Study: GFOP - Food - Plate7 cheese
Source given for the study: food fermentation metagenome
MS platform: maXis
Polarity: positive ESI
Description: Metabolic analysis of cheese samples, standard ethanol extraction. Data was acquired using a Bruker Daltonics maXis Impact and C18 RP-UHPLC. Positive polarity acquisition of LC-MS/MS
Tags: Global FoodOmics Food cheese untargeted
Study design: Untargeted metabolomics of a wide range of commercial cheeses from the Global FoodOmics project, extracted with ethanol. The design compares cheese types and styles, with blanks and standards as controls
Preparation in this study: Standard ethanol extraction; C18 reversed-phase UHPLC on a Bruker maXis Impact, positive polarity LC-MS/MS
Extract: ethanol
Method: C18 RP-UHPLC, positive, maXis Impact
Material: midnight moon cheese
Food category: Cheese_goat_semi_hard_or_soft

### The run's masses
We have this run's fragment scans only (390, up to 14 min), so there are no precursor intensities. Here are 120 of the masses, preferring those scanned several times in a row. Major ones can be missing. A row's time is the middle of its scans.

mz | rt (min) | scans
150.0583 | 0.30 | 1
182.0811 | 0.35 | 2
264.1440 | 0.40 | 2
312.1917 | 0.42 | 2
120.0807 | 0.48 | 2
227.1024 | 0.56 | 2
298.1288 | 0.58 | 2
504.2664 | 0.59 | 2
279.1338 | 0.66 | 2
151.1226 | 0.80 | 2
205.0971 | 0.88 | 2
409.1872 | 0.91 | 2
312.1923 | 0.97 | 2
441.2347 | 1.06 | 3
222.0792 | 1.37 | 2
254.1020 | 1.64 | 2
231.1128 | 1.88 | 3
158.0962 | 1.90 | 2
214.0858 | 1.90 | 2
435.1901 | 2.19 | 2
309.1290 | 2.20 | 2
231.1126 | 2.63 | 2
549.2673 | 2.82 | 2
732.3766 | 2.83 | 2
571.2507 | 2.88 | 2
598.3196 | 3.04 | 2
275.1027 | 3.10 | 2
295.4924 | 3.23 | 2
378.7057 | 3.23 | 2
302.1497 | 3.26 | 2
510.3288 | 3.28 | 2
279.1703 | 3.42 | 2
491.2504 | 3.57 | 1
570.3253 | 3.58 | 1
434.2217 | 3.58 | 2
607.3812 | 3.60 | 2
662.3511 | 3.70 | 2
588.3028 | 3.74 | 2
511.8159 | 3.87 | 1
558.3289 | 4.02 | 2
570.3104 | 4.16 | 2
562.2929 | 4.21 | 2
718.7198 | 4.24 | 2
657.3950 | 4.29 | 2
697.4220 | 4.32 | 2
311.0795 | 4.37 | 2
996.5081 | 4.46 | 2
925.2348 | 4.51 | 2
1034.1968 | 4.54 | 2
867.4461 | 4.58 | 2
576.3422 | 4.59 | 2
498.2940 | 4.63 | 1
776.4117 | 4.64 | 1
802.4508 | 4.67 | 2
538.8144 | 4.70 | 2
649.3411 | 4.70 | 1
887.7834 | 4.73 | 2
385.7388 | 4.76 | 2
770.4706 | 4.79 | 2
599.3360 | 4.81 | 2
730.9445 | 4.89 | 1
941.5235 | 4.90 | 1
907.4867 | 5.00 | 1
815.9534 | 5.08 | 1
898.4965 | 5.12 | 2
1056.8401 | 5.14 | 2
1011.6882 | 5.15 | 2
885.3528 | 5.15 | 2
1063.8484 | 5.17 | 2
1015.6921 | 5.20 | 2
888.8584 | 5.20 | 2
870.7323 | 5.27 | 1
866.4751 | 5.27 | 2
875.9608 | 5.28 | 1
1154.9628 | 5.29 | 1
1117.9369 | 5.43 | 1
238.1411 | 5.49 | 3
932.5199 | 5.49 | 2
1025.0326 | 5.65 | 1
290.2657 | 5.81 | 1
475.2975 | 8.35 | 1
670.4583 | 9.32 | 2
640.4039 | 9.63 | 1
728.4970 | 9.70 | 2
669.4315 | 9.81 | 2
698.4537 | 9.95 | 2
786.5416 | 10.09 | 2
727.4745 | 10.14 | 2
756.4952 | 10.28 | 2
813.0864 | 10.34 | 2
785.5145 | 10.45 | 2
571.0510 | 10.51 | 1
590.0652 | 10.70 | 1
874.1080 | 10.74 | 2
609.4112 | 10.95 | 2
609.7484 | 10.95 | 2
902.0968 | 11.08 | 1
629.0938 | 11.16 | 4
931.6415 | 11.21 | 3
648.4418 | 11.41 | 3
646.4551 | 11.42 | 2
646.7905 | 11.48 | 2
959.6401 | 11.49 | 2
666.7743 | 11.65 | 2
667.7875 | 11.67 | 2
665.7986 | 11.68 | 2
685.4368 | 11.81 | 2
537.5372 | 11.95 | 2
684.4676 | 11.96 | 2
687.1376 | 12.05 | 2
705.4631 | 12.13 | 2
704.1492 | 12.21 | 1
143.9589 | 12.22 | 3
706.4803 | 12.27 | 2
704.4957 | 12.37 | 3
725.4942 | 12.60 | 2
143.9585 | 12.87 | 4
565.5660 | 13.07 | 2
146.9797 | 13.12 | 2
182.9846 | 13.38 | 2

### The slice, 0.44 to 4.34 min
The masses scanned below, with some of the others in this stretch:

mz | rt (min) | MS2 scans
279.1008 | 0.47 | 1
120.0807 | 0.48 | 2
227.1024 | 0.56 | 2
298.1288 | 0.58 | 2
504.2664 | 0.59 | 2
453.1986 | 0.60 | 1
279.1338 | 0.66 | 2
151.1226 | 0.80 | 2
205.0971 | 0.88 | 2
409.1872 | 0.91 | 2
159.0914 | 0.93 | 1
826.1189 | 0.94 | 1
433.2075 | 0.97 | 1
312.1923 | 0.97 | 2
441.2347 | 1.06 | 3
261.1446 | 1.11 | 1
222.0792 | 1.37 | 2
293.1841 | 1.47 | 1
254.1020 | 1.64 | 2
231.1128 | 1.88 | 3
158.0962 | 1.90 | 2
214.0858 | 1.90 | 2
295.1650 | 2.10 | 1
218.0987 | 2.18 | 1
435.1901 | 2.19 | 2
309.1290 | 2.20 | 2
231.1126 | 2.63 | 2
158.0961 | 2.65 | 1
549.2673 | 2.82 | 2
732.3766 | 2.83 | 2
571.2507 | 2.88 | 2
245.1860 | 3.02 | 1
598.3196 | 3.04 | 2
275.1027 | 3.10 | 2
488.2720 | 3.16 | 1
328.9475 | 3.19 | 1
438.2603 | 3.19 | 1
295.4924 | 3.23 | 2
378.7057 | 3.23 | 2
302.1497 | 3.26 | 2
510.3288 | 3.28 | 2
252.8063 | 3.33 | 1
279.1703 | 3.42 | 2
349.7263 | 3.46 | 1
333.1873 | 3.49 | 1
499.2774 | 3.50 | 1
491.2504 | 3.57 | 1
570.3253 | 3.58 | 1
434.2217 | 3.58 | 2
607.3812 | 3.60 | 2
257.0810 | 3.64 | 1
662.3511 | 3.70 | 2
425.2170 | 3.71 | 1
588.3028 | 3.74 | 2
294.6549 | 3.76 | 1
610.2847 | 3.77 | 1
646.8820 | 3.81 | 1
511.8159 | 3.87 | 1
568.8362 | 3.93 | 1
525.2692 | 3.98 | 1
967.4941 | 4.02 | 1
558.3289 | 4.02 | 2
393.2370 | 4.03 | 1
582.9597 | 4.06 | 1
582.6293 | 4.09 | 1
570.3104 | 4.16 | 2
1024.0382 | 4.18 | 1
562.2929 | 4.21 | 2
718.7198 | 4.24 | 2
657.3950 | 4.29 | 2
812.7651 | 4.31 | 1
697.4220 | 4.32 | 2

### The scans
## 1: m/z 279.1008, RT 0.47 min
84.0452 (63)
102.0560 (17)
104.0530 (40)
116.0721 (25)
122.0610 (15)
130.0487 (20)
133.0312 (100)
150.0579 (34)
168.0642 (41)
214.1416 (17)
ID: [M+H]+ of C10H18N2O5S; a weak lead is gamma-Glutamylmethionine, CSCCC(NC(=O)CCC(N)C(=O)O)C(=O)O or something close to it. This spectrum alone may not be enough to confirm it.
Structure candidates for C10H18N2O5S [M+H]+, most likely first:
- 28% gamma-Glutamylmethionine, CSCCC(NC(=O)CCC(N)C(=O)O)C(=O)O
- 72% not listed
Peak formulas, by exact mass:
- 150.0579 = C5H12NO2S+
- 133.0312 = C5H9O2S+
- 104.0530 = C4H10NS+
- 84.0452 = C4H6NO+

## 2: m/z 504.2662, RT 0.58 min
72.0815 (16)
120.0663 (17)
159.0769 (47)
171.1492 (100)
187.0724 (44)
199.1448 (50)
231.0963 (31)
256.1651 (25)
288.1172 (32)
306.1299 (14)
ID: Likely formula C21H37N5O9 ([M+H]+, ion C21H38N5O9+).
Structure candidates for C21H37N5O9 [M+H]+, most likely first:
- 12% CC(C)C(N)C(=O)NC(C(=O)NCC(=O)NC(CCC(=O)O)C(=O)NC(C(=O)O)C(C)O)C(C)C (in silico)
- 88% not listed
Peak formulas, by exact mass:
- 306.1299 = C11H20N3O7+
- 256.1651 = C12H22N3O3+
- 231.0963 = C7H13N5O4+•
- 199.1448 = C10H19N2O2+
- 171.1492 = C9H19N2O+
- 159.0769 = C6H11N2O3+
- 120.0663 = C4H10NO3+
- 72.0815 = C4H10N+

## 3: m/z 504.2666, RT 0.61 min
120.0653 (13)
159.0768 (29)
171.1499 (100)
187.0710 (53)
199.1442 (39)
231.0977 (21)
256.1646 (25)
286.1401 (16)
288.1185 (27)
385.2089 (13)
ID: Likely formula C21H37N5O9 ([M+H]+, ion C21H38N5O9+).
Structure candidates for C21H37N5O9 [M+H]+, most likely first:
- 12% CC(C)C(N)C(=O)NC(C(=O)NCC(=O)NC(CCC(=O)O)C(=O)NC(C(=O)O)C(C)O)C(C)C (in silico)
- 88% not listed
Peak formulas, by exact mass:
- 385.2089 = C17H29N4O6+
- 288.1185 = C11H18N3O6+
- 286.1401 = C12H20N3O5+
- 256.1646 = C12H22N3O3+
- 231.0977 = C9H15N2O5+
- 199.1442 = C10H19N2O2+
- 187.0710 = C7H11N2O4+
- 171.1499 = C9H19N2O+
- 159.0768 = C6H11N2O3+
- 120.0653 = C4H10NO3+

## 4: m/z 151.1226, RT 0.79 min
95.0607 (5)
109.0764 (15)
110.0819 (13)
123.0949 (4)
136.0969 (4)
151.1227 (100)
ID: The ion is C9H15N2+. A better scan would help confirm this.
Peak formulas, by exact mass:
- 151.1227 = C9H15N2+ (precursor)
- 109.0764 = C6H9N2+ (loss of C3H6)
- 95.0607 = C5H7N2+ (loss of C4H8)

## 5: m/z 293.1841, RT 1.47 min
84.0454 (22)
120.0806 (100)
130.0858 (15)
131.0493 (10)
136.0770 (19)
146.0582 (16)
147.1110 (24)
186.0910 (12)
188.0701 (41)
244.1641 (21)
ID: Low-mass fragments fit 130.0858 C6H12NO2+, 120.0806 C8H10N+.

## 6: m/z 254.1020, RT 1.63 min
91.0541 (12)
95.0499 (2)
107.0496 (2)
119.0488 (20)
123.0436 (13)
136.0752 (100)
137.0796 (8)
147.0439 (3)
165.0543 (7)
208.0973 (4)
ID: Tentatively N-Lactoyl-tyrosine (N-Lac-Tyr), CC(O)C(=O)NC(Cc1ccc(O)cc1)C(=O)O (C12H15NO5, [M+H]+). Likely class: Carboxylic acids and derivatives.
Structure candidates for C12H15NO5 [M+H]+, most likely first:
- 67% N-Lactoyl-tyrosine (N-Lac-Tyr), CC(O)C(=O)NC(Cc1ccc(O)cc1)C(=O)O
- 33% not listed
Peak formulas, by exact mass:
- 165.0543 = C9H9O3+ (loss of C3H7NO2)
- 136.0752 = C8H10NO+
- 123.0436 = C7H7O2+
- 119.0488 = C8H7O+
- 91.0541 = C7H7+

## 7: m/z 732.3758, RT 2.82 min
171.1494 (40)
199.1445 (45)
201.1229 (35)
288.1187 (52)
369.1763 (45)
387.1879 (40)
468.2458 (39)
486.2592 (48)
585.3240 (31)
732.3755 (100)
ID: Likely formula C31H53N7O13 ([M+H]+, ion C31H54N7O13+).
Structure candidates for C31H53N7O13 [M+H]+, most likely first:
- 17% CC(C)C(N)C(=O)NC(C(=O)NCC(=O)NC(CCC(=O)O)C(=O)NC(C(=O)NC(C(=O)NC(CCC(=O)O)C(=O)O)C(C)C)C(C)O)C(C)C (in silico)
- 83% not listed
Peak formulas, by exact mass:
- 732.3755 = C31H54N7O13+ (precursor)
- 468.2458 = C21H34N5O7+
- 387.1879 = C16H27N4O7+
- 288.1187 = C11H18N3O6+
- 201.1229 = C9H17N2O3+
- 199.1445 = C10H19N2O2+
- 171.1494 = C9H19N2O+

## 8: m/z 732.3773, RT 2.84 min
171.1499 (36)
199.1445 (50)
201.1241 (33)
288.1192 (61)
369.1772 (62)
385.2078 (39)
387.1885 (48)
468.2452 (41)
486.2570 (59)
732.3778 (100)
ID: Likely formula C31H53N7O13 ([M+H]+, ion C31H54N7O13+).
Structure candidates for C31H53N7O13 [M+H]+, most likely first:
- 17% CC(C)C(N)C(=O)NC(C(=O)NCC(=O)NC(CCC(=O)O)C(=O)NC(C(=O)NC(C(=O)NC(CCC(=O)O)C(=O)O)C(C)C)C(C)O)C(C)C (in silico)
- 83% not listed
Peak formulas, by exact mass:
- 732.3778 = C31H54N7O13+ (precursor)
- 369.1772 = C16H25N4O6+
- 201.1241 = C9H17N2O3+
- 199.1445 = C10H19N2O2+
- 171.1499 = C9H19N2O+

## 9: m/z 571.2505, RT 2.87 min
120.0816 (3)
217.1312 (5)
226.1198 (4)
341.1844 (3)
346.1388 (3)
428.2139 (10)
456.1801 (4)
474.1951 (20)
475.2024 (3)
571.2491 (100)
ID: Best ion formula, uncertain: C25H36N6NaO8+. This ion alone may not settle the call.
Peak formulas, by exact mass:
- 571.2491 = C25H36N6NaO8+ (precursor)
- 475.2024 = C20H30N5NaO7+•
- 474.1951 = C20H29N5NaO7+ (loss of C5H7NO)
- 346.1388 = C17H20N3O5+
- 226.1198 = C13H17NNaO+
- 217.1312 = C11H18N2NaO+
- 120.0816 = C8H10N+

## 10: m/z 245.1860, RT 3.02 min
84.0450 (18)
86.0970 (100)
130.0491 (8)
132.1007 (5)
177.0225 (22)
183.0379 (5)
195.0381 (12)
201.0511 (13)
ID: Likely H-Ile-Leu-OH, CCC(C)C(N)C(=O)NC(CC(C)C)C(=O)O or a close isomer (C12H24N2O3, [M+H]+). Likely class: Carboxylic acids and derivatives.
Peak formulas, by exact mass:
- 130.0491 = C5H8NO3+
- 86.0970 = C5H12N+
- 84.0450 = C4H6NO+

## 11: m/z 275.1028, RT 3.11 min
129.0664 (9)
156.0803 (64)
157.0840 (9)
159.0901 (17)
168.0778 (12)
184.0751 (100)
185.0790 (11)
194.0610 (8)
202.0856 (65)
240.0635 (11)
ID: Formula candidates: C14H15N2O4+ 0.81. The first would be C14H14N2O4 as [M+H]+. Under C14H15N2O4+: fragments: 202.0856 C12H12NO2+, 184.0751 C12H10NO+, 156.0803 C11H10N+, 129.0664 C5H9N2O2+.

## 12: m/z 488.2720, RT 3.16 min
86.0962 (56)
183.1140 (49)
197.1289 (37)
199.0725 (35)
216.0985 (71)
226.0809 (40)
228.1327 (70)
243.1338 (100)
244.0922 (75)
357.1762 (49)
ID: Likely formula C21H37N5O8 ([M+H]+, ion C21H38N5O8+).
Peak formulas, by exact mass:
- 357.1762 = C15H25N4O6+
- 244.0922 = C9H14N3O5+
- 243.1338 = C11H19N2O4+
- 216.0985 = C8H14N3O4+
- 197.1289 = C10H17N2O2+
- 86.0962 = C5H12N+

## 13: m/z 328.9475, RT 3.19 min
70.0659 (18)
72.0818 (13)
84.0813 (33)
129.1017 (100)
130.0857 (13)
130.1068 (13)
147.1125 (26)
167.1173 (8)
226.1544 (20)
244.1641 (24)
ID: Low-mass fragments fit 84.0813 C5H10N+.

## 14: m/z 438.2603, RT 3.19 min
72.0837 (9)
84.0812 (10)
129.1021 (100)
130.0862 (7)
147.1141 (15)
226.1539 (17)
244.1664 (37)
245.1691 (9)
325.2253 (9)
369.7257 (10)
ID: Low-mass fragments fit 130.0862 C6H12NO2+, 129.1021 C6H13N2O+, 84.0812 C5H10N+.

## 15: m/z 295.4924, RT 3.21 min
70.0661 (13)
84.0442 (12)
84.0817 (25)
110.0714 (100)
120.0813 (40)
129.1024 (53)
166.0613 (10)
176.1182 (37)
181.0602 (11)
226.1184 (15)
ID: Low-mass fragments fit 84.0442 C4H6NO+.

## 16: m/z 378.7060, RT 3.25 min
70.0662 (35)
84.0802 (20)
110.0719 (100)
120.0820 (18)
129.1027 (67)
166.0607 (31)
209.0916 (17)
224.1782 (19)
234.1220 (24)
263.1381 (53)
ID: Low-mass fragments fit 129.1027 C6H13N2O+, 84.0802 C5H10N+.

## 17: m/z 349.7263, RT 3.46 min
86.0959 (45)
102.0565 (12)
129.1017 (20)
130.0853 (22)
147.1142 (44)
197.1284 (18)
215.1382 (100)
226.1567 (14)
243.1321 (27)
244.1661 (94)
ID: Low-mass fragments fit 86.0959 C5H12N+.

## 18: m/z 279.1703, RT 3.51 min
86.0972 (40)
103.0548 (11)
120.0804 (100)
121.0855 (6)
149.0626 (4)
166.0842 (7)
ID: [M+H]+ of C15H22N2O3; a weak lead is H-Phe-Leu-OH, CC(C)CC(NC(=O)C(N)Cc1ccccc1)C(=O)O or something close to it.
Peak formulas, by exact mass:
- 120.0804 = C8H10N+
- 103.0548 = C8H7+
- 86.0972 = C5H12N+

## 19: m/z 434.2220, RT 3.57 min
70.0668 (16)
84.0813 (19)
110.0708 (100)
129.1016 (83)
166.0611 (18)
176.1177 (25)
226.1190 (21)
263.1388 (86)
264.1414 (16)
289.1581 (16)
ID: Formula candidates: C21H32N5O3S+ 0.11. Low-mass fragments fit 110.0708 C5H8N3+, 84.0813 C5H10N+.

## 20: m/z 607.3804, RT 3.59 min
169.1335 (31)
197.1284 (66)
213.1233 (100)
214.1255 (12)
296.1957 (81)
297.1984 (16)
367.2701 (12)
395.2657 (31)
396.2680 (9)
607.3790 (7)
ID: [M+H]+ of C30H50N6O7; a weak lead is CC(C)C(NC(=O)C1CCCN1)C(=O)NC(C(=O)NC(C(=O)N1CCCC1C(=O)N1CCCC1C(=O)O)C(C)C)C(C)C or something close to it. Likely class: Polypeptides.
Peak formulas, by exact mass:
- 607.3790 = C30H51N6O7+ (precursor)
- 395.2657 = C20H35N4O4+
- 296.1957 = C15H26N3O3+
- 213.1233 = C10H17N2O3+
- 197.1284 = C10H17N2O2+
- 169.1335 = C9H17N2O+

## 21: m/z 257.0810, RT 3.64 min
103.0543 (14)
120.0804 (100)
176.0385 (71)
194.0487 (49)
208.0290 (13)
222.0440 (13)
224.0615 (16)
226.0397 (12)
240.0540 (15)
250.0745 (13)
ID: Mass differences fit NH3 to 240.0540, CH5N to 226.0397, H2O + NH3 to 222.0440. Low-mass fragments fit 120.0804 C8H10N+, 103.0543 C8H7+.

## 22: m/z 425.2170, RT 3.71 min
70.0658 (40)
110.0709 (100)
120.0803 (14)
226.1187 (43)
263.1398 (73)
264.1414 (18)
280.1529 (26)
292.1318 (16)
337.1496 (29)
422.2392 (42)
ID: Low-mass fragments fit 120.0803 C8H10N+, 110.0709 C5H8N3+.

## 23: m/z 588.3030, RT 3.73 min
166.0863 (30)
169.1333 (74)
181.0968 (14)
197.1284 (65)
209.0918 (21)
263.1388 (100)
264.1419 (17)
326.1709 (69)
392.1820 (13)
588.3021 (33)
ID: Likely CC(C)C(NC(=O)C1CCCN1)C(=O)NC(CCC(=O)O)C(=O)N1CCCC1C(=O)NC(Cc1ccccc1)C(=O)O or a close isomer (C29H41N5O8, [M+H]+). Likely class: Polypeptides.
Peak formulas, by exact mass:
- 588.3021 = C29H42N5O8+ (precursor)
- 392.1820 = C19H26N3O6+
- 326.1709 = C15H24N3O5+
- 263.1388 = C14H19N2O3+
- 209.0918 = C10H13N2O3+
- 197.1284 = C10H17N2O2+
- 181.0968 = C9H13N2O2+
- 169.1333 = C9H17N2O+
- 166.0863 = C9H12NO2+

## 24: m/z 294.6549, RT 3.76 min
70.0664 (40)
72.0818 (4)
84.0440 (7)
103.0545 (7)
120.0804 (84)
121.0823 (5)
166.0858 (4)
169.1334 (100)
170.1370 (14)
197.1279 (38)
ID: Low-mass fragments fit 84.0440 C4H6NO+.

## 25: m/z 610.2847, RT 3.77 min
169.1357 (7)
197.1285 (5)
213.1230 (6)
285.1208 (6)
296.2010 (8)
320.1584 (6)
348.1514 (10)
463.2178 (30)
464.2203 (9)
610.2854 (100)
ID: Elutes with scan 23, and together they fit one molecule, C29H41N5O8, as [M+H]+ there and [M+Na]+ here. Likely CC(C)C(NC(=O)C1CCCN1)C(=O)NC(CCC(=O)O)C(=O)N1CCCC1C(=O)NC(Cc1ccccc1)C(=O)O or a close isomer (C29H41N5O8, [M+Na]+). This ion alone may not settle the call.
Peak formulas, by exact mass:
- 610.2854 = C29H41N5NaO8+ (precursor)
- 320.1584 = C14H23N3NaO4+
- 296.2010 = C20H26NO+
- 285.1208 = C14H18N2NaO3+
- 213.1230 = C10H17N2O3+
- 197.1285 = C10H17N2O2+

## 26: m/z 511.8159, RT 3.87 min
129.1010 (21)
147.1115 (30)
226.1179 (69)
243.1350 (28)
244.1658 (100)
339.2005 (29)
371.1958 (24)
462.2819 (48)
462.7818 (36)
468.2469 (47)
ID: Unassigned.

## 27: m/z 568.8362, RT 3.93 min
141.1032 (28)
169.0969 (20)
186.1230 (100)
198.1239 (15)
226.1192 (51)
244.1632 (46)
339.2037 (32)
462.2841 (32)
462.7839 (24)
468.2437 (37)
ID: Low-mass fragments fit 169.0969 C8H13N2O2+.

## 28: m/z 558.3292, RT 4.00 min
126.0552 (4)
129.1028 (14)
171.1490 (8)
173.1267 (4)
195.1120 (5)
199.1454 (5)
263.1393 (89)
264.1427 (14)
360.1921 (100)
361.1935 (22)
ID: Likely CC(C)C(N)C(=O)NC(C(=O)N1CCCC1C(=O)N1CCCC1C(=O)NC(Cc1ccccc1)C(=O)O)C(C)C or a close isomer (C29H43N5O6, [M+H]+). Likely class: Polypeptides.
Peak formulas, by exact mass:
- 360.1921 = C19H26N3O4+
- 263.1393 = C14H19N2O3+
- 195.1120 = C10H15N2O2+
- 171.1490 = C9H19N2O+
- 129.1028 = C6H13N2O+
- 126.0552 = C6H8NO2+

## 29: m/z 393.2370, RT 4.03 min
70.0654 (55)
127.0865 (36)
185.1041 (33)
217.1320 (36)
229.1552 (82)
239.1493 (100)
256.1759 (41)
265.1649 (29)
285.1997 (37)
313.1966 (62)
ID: Low-mass fragments fit 127.0865 C6H11N2O+, 70.0654 C4H8N+.

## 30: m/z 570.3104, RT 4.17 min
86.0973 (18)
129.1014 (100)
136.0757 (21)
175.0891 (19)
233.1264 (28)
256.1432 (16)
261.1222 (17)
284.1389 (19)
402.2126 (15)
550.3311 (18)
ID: Low-mass fragments fit 136.0757 C8H10NO+.

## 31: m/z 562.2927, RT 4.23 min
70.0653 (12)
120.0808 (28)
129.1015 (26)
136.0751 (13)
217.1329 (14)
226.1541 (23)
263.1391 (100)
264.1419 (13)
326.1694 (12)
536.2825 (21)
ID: Low-mass fragments fit 120.0808 C8H10N+, 70.0653 C4H8N+.

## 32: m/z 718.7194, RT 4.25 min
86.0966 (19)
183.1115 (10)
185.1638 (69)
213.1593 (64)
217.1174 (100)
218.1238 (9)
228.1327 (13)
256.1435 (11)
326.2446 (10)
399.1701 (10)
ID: Low-mass fragments fit 86.0966 C5H12N+.

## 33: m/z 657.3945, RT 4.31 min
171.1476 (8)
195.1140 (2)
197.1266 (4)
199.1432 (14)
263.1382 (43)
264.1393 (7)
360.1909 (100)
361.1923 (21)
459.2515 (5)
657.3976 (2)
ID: Likely CC(C)C(N)C(=O)NC(C(=O)NC(C(=O)N1CCCC1C(=O)N1CCCC1C(=O)NC(Cc1ccccc1)C(=O)O)C(C)C)C(C)C or a close isomer (C34H52N6O7, [M+H]+).
Peak formulas, by exact mass:
- 657.3976 = C34H53N6O7+ (precursor)
- 360.1909 = C19H26N3O4+
- 263.1382 = C14H19N2O3+
- 199.1432 = C10H19N2O2+

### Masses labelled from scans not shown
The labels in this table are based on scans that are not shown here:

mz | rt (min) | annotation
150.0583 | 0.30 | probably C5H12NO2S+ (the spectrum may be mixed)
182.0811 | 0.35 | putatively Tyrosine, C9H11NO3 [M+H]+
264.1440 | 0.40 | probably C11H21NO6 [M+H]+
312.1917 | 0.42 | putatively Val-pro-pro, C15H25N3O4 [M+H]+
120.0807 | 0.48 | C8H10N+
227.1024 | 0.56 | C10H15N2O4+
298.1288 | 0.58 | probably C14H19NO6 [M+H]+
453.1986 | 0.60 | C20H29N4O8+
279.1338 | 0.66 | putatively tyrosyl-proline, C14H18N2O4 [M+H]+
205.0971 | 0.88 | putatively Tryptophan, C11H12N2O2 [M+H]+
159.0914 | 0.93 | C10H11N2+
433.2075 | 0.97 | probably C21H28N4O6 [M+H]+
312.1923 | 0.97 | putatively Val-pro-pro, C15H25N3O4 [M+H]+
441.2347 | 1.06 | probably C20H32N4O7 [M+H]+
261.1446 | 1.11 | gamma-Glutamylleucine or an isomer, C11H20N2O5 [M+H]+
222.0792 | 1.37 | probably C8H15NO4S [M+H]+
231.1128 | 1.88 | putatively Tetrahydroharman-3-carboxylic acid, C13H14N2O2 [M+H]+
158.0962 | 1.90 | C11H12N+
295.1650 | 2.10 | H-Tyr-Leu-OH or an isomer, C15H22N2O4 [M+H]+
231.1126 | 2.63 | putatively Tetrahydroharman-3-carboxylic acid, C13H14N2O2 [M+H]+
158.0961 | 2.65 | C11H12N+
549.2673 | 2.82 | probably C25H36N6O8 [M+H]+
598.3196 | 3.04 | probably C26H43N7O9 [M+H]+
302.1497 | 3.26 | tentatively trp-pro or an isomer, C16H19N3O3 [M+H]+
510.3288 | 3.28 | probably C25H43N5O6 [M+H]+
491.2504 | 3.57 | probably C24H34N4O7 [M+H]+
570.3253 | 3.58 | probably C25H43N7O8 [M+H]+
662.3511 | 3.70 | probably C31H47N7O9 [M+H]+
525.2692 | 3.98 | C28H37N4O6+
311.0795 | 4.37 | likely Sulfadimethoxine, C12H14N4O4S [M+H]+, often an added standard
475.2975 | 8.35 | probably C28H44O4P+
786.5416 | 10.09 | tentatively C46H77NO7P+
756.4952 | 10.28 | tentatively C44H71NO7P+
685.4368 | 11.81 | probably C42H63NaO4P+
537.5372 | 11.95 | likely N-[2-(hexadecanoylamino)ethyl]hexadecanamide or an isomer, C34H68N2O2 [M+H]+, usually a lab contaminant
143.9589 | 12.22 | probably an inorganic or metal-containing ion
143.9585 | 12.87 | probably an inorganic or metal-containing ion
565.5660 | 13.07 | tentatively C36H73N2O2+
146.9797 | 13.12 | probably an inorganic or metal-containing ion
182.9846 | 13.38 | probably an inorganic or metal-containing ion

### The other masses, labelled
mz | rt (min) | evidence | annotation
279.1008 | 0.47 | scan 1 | tentatively gamma-Glutamylmethionine or an isomer, C10H18N2O5S [M+H]+
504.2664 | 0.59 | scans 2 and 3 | probably C21H37N5O9 [M+H]+
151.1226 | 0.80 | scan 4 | probably C9H15N2+
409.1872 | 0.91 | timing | probably [2M+H]+ of the molecule that gives 205.0971 (putatively Tryptophan)
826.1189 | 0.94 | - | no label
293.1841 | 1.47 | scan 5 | no label
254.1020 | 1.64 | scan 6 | tentatively N-Lactoyl-tyrosine (N-Lac-Tyr), C12H15NO5 [M+H]+
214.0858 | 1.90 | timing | probably [M+H-NH3]+ of the molecule that gives 231.1128 (putatively Tetrahydroharman-3-carboxylic acid)
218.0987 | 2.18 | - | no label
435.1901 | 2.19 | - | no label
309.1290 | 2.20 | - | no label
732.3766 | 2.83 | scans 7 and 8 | probably C31H53N7O13 [M+H]+
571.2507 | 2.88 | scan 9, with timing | probably [M+Na]+ of the molecule that gives 549.2673 (C25H36N6O8)
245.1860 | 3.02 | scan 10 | likely H-Ile-Leu-OH or an isomer, C12H24N2O3 [M+H]+
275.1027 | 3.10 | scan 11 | no label
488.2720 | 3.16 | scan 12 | probably C21H37N5O8 [M+H]+
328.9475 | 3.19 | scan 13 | no label
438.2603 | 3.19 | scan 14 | no label
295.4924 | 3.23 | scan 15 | no label
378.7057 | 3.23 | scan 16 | no label
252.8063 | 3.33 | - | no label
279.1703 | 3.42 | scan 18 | tentatively H-Phe-Leu-OH or an isomer, C15H22N2O3 [M+H]+
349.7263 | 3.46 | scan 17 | no label
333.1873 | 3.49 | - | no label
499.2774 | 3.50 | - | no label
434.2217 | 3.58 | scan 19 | no label
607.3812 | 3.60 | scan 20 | tentatively CC(C)C(NC(=O)C1CCCN1)C(=O)NC(C(=O)NC(C(=O)N1CCCC1C(=O)N1CCCC1C(=O)O)C(C)C)C(C)C or an isomer, C30H50N6O7 [M+H]+
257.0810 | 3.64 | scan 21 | no label
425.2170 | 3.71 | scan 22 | no label
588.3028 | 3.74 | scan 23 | likely CC(C)C(NC(=O)C1CCCN1)C(=O)NC(CCC(=O)O)C(=O)N1CCCC1C(=O)NC(Cc1ccccc1)C(=O)O or an isomer, C29H41N5O8 [M+H]+
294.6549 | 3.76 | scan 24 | no label
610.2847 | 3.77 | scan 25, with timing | probably [M+Na]+ of the molecule that gives 588.3028 (C29H41N5O8)
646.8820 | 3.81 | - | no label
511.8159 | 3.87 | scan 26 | no label
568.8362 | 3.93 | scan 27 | no label
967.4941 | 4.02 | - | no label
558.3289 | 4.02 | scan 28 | likely CC(C)C(N)C(=O)NC(C(=O)N1CCCC1C(=O)N1CCCC1C(=O)NC(Cc1ccccc1)C(=O)O)C(C)C or an isomer, C29H43N5O6 [M+H]+
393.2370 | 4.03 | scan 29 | no label
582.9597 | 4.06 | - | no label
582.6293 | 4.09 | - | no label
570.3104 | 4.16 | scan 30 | no label
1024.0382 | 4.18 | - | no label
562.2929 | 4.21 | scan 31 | no label
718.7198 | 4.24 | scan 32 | no label
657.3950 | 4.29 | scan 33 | likely CC(C)C(N)C(=O)NC(C(=O)NC(C(=O)N1CCCC1C(=O)N1CCCC1C(=O)NC(Cc1ccccc1)C(=O)O)C(C)C)C(C)C or an isomer, C34H52N6O7 [M+H]+
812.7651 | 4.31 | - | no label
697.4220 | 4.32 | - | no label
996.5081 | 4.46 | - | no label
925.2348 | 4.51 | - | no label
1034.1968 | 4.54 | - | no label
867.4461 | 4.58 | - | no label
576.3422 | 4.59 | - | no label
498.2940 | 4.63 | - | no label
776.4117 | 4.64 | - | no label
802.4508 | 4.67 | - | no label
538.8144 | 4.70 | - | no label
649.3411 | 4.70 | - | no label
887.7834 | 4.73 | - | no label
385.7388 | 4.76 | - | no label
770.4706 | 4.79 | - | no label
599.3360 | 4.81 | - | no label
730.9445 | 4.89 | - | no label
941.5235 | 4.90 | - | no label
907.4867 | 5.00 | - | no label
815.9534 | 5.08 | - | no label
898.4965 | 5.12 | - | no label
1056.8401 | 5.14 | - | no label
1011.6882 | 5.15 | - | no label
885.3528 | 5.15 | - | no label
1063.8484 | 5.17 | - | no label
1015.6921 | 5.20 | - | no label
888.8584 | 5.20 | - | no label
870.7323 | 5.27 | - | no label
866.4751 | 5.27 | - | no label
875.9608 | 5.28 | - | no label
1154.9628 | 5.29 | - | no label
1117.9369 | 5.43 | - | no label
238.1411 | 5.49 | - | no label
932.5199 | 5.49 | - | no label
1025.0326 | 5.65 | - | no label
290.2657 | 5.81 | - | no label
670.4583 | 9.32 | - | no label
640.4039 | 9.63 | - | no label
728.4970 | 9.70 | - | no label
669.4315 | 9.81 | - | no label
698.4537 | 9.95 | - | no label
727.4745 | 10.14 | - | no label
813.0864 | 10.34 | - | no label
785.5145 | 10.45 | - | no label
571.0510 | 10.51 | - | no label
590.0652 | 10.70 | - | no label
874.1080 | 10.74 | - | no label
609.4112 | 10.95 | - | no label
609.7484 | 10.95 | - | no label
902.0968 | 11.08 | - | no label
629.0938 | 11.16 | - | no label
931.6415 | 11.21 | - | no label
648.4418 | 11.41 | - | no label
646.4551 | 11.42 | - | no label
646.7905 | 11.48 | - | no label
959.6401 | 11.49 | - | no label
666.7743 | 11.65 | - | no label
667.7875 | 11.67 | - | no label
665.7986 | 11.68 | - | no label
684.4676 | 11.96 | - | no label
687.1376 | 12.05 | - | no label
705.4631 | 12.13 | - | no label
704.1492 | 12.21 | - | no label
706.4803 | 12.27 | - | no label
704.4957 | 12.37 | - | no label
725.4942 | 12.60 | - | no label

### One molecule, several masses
- At 0.88 min, 2 masses probably come from one molecule, putatively Tryptophan (C11H12N2O2): 205.0971 [M+H]+ and 409.1872 [2M+H]+.
- At 1.88 min, 2 masses probably come from one molecule, putatively Tetrahydroharman-3-carboxylic acid (C13H14N2O2): 231.1128 [M+H]+ and 214.0858 [M+H-NH3]+.
- At 2.82 min, 2 masses probably come from one molecule, C25H36N6O8: 549.2673 [M+H]+ and 571.2507 [M+Na]+.
- At 3.74 min, 2 masses probably come from one molecule, likely CC(C)C(NC(=O)C1CCCN1)C(=O)NC(CCC(=O)O)C(=O)N1CCCC1C(=O)NC(Cc1ccccc1)C(=O)O or an isomer (C29H41N5O8): 588.3028 [M+H]+ and 610.2847 [M+Na]+.